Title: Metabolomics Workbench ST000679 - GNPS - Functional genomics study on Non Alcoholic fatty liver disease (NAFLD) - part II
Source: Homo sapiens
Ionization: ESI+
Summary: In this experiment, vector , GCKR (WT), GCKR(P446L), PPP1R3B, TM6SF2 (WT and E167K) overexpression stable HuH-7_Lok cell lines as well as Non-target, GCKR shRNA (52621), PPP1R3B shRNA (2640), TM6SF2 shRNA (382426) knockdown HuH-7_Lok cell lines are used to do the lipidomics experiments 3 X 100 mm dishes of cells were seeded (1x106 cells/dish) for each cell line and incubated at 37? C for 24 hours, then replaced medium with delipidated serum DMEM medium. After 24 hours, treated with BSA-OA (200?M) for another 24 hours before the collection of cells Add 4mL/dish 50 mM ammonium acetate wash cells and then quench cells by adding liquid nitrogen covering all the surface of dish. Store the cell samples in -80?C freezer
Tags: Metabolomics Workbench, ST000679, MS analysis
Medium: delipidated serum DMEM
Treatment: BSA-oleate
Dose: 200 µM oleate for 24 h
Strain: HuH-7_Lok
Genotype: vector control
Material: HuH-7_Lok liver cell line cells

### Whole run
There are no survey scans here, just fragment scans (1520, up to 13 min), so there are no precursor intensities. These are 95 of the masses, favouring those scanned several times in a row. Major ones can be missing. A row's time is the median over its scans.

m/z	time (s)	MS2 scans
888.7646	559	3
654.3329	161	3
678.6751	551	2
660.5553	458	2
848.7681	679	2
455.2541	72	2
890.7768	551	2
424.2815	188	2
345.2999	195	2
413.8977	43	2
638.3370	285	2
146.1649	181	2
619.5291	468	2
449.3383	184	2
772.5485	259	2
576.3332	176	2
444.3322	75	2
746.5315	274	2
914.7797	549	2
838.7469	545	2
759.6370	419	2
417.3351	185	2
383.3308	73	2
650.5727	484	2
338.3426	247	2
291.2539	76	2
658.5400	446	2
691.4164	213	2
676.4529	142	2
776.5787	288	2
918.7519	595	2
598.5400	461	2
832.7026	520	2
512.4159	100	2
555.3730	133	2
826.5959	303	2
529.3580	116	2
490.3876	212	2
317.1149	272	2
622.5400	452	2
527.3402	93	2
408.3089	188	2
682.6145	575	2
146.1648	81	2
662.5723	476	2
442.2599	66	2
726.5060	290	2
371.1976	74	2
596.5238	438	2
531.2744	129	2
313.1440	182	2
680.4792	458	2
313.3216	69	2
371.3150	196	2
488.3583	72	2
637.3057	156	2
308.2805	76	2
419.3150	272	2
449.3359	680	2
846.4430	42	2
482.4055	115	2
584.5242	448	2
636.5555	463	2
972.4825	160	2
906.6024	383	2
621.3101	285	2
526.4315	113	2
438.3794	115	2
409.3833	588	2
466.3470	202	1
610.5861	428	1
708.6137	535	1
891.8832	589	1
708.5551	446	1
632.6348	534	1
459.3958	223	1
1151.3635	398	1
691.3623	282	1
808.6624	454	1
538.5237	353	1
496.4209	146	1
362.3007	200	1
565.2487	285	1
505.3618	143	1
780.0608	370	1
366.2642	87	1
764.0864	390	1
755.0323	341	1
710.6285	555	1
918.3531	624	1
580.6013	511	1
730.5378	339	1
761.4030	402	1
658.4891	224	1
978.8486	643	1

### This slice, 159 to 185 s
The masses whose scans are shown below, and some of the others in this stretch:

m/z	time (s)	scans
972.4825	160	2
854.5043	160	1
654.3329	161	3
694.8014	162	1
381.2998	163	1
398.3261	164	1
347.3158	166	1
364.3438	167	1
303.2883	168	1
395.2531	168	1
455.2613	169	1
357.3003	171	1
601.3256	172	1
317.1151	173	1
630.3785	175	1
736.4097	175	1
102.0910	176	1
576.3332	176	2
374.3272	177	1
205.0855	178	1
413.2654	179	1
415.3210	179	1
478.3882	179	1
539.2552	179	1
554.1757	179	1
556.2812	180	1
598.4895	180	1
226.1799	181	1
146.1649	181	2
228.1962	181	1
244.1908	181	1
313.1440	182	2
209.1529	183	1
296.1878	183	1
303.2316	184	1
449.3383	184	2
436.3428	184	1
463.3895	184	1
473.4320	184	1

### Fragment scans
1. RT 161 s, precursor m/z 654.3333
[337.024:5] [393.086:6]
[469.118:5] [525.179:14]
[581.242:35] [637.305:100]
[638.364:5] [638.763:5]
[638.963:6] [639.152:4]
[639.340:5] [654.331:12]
Precursor loses NH3 to 637.305. Tentatively CC(C)(C)c1ccc(OP2(=O)OCC3(CO2)COP(=O)(Oc2ccc(C(C)(C)C)cc2C(C)(C)C)OC3)c(C(C)(C)C)c1 (C33H50O8P2, [M+NH4]+). Estimated probability 0.63.
Chance of each structure for C33H50O8P2 [M+NH4]+: 0.63 CC(C)(C)c1ccc(OP2(=O)OCC3(CO2)COP(=O)(Oc2ccc(C(C)(C)C)cc2C(C)(C)C)OC3)c(C(C)(C)C)c1 | 0.37 other

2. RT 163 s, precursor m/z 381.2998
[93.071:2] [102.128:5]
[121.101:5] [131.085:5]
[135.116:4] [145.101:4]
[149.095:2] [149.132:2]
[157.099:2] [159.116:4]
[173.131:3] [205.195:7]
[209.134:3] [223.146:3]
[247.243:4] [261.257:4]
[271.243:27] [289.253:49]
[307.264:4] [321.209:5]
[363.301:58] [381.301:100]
Ion formula probably C23H41O4+. Estimated probability 0.70.

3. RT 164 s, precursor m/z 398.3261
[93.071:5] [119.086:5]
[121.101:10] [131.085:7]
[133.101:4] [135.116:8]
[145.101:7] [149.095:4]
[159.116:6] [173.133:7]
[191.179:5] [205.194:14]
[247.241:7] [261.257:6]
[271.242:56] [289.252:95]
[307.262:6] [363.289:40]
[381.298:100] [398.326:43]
Ion formula C23H44NO4+; adduct and structure open. Estimated probability 1.00. Likely class: Glycerolipids.

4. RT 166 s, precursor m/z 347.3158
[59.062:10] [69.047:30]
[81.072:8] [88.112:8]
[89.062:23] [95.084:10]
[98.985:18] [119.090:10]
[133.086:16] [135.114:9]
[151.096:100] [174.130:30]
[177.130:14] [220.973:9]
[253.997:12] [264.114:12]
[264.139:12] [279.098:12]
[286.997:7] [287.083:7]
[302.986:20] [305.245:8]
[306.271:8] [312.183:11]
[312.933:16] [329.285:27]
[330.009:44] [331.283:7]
Ion formula probably C20H43O4+.

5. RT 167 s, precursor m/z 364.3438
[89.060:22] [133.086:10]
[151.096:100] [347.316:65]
Precursor loses NH3 to 347.316. Likely 2-[2-(2-tetradecoxyethoxy)ethoxy]ethanol, CCCCCCCCCCCCCCOCCOCCOCCO or a close isomer (C20H42O4, [M+NH4]+). Estimated probability 0.72. Likely class: Organooxygen compounds.

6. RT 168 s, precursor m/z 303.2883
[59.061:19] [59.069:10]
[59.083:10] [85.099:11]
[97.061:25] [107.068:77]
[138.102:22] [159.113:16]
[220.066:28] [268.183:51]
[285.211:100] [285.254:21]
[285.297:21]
Fragments with one fitting formula: 59.061 C2H7N2+. No formula scored well. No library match.

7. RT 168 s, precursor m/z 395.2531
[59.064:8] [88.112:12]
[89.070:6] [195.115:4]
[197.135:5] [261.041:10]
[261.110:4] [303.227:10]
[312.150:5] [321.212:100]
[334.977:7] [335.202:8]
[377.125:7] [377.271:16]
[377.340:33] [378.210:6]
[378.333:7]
Fragments with one fitting formula: 89.070 C3H9N2O+, 88.112 C5H14N+. No formula scored well. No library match.

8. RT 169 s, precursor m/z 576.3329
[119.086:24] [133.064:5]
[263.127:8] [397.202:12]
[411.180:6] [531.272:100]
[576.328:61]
Fragments with one fitting formula: 119.086 C9H11+. Formula candidates: C35H46NO6+, score 0.22. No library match.

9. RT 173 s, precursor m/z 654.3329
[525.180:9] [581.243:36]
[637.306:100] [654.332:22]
Precursor loses NH3 to 637.306. Tentatively CC(C)(C)c1ccc(OP2(=O)OCC3(CO2)COP(=O)(Oc2ccc(C(C)(C)C)cc2C(C)(C)C)OC3)c(C(C)(C)C)c1 (C33H50O8P2, [M+NH4]+). Estimated probability 0.63.
Chance of each structure for C33H50O8P2 [M+NH4]+: 0.63 CC(C)(C)c1ccc(OP2(=O)OCC3(CO2)COP(=O)(Oc2ccc(C(C)(C)C)cc2C(C)(C)C)OC3)c(C(C)(C)C)c1 | 0.37 other

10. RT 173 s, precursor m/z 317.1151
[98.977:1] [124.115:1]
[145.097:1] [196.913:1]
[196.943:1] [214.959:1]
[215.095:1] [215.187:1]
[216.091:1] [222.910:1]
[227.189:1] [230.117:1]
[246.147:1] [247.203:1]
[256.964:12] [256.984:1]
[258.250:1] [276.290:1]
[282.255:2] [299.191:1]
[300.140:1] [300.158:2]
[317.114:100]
Ion formula probably C16H22KO4+. This ion alone may not settle the call.

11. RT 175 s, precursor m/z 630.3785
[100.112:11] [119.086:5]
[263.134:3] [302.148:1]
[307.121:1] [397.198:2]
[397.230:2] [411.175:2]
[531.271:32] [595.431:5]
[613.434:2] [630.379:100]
Fragments with one fitting formula: 119.086 C9H11+, 100.112 C6H14N+. No formula scored well. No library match.

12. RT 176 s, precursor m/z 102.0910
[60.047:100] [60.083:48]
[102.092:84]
Ion formula probably C5H12NO+.

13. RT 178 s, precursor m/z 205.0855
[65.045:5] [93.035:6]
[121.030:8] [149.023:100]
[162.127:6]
Precursor loses C4H8 to 149.023. [M+H-H2O]+ of C12H14O4, probably Monobutyl phthalate, CCCCOC(=O)c1ccccc1C(=O)O. Estimated probability 0.74. Likely class: Benzene and substituted derivatives. This scan alone may not settle the call.
Chance of each structure for C12H14O4 [M+H-H2O]+: 0.74 Monobutyl phthalate, CCCCOC(=O)c1ccccc1C(=O)O | 0.26 other

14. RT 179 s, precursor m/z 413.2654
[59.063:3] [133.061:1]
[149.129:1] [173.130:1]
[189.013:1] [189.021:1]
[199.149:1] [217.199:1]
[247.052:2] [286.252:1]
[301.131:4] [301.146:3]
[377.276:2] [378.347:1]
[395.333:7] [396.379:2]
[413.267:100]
Ion formula probably C24H38NaO4+. This scan alone may not settle the call.

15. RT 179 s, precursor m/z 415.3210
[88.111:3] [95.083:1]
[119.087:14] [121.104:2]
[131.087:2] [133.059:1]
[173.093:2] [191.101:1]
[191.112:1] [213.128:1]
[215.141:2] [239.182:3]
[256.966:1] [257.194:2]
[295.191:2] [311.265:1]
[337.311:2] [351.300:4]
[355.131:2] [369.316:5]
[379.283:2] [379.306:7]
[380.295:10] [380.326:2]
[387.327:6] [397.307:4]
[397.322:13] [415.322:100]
Precursor loses CO to 387.327, CH2O2 to 369.316. Ion formula C27H43O3+; adduct and structure open.

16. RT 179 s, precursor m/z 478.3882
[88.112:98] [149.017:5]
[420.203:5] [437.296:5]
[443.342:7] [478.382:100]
Fragments with one fitting formula: 88.112 C5H14N+. Formula candidates: C29H52NO4+, score 0.09. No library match.

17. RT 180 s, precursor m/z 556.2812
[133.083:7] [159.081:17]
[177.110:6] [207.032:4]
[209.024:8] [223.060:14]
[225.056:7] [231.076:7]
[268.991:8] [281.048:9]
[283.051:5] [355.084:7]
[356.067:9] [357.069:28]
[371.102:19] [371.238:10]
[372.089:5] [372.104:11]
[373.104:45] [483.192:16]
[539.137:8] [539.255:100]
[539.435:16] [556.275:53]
Precursor loses NH3 to 539.255. Formula candidates: C33H38N3O5+, score 0.16. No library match.

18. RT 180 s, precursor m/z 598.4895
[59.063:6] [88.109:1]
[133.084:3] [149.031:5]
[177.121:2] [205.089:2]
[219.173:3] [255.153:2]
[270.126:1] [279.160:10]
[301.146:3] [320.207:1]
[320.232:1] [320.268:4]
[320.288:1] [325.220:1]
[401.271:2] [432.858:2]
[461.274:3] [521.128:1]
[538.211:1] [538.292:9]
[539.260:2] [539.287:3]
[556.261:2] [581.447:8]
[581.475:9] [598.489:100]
Ion formula C31H68NO9+; adduct and structure open. This scan alone may not settle the call.

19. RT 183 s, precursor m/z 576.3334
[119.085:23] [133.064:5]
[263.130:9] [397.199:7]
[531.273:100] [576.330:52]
Precursor loses C2H7N to 531.273. Fragments with one fitting formula: 119.085 C9H11+. No formula scored well. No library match.

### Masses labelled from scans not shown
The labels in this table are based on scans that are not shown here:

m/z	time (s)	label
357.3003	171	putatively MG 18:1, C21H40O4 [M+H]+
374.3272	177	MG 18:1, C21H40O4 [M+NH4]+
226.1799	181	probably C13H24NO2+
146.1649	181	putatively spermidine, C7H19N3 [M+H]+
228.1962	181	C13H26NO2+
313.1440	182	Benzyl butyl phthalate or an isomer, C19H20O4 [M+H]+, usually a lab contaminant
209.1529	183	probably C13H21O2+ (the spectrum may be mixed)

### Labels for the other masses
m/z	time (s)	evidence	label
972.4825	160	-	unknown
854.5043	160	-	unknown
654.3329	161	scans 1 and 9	tentatively CC(C)(C)c1ccc(OP2(=O)OCC3(CO2)COP(=O)(Oc2ccc(C(C)(C)C)cc2C(C)(C)C)OC3)c(C(C)(C)C)c1, C33H50O8P2 [M+NH4]+, usually a lab contaminant
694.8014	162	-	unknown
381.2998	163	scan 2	tentatively C23H41O4+
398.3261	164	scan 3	C23H44NO4+
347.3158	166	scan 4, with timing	probably [M+H]+ of the molecule that gives 364.3438 (likely 2-[2-(2-tetradecoxyethoxy)ethoxy]ethanol or an isomer), usually a lab contaminant
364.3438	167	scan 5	likely 2-[2-(2-tetradecoxyethoxy)ethoxy]ethanol or an isomer, C20H42O4 [M+NH4]+, usually a lab contaminant
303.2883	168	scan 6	unknown
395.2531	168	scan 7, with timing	probably [M+K]+ of the molecule that gives 357.3003 (putatively MG 18:1)
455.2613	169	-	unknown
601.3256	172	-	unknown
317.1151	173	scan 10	tentatively C16H22KO4+
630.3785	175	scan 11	unknown
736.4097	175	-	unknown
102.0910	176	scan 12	tentatively C5H12NO+
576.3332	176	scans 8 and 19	unknown
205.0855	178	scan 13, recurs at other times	likely Monobutyl phthalate, C12H14O4 [M+H-H2O]+, usually a lab contaminant (perhaps background, or a peak's tail)
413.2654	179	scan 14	tentatively C24H38NaO4+
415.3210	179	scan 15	probably C27H43O3+
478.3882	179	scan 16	unknown
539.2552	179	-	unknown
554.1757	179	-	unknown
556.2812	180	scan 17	unknown
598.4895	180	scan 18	probably C31H68NO9+
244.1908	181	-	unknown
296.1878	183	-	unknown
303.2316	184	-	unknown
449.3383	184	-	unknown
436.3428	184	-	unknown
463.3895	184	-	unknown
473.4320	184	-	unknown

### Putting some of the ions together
- At 167 s, 2 masses probably come from one molecule, likely 2-[2-(2-tetradecoxyethoxy)ethoxy]ethanol or an isomer (C20H42O4), usually a lab contaminant: 364.3438 [M+NH4]+ and 347.3158 [M+H]+.
- At 171 s, 2 masses probably come from one molecule, putatively MG 18:1 (C21H40O4): 357.3003 [M+H]+ and 395.2531 [M+K]+.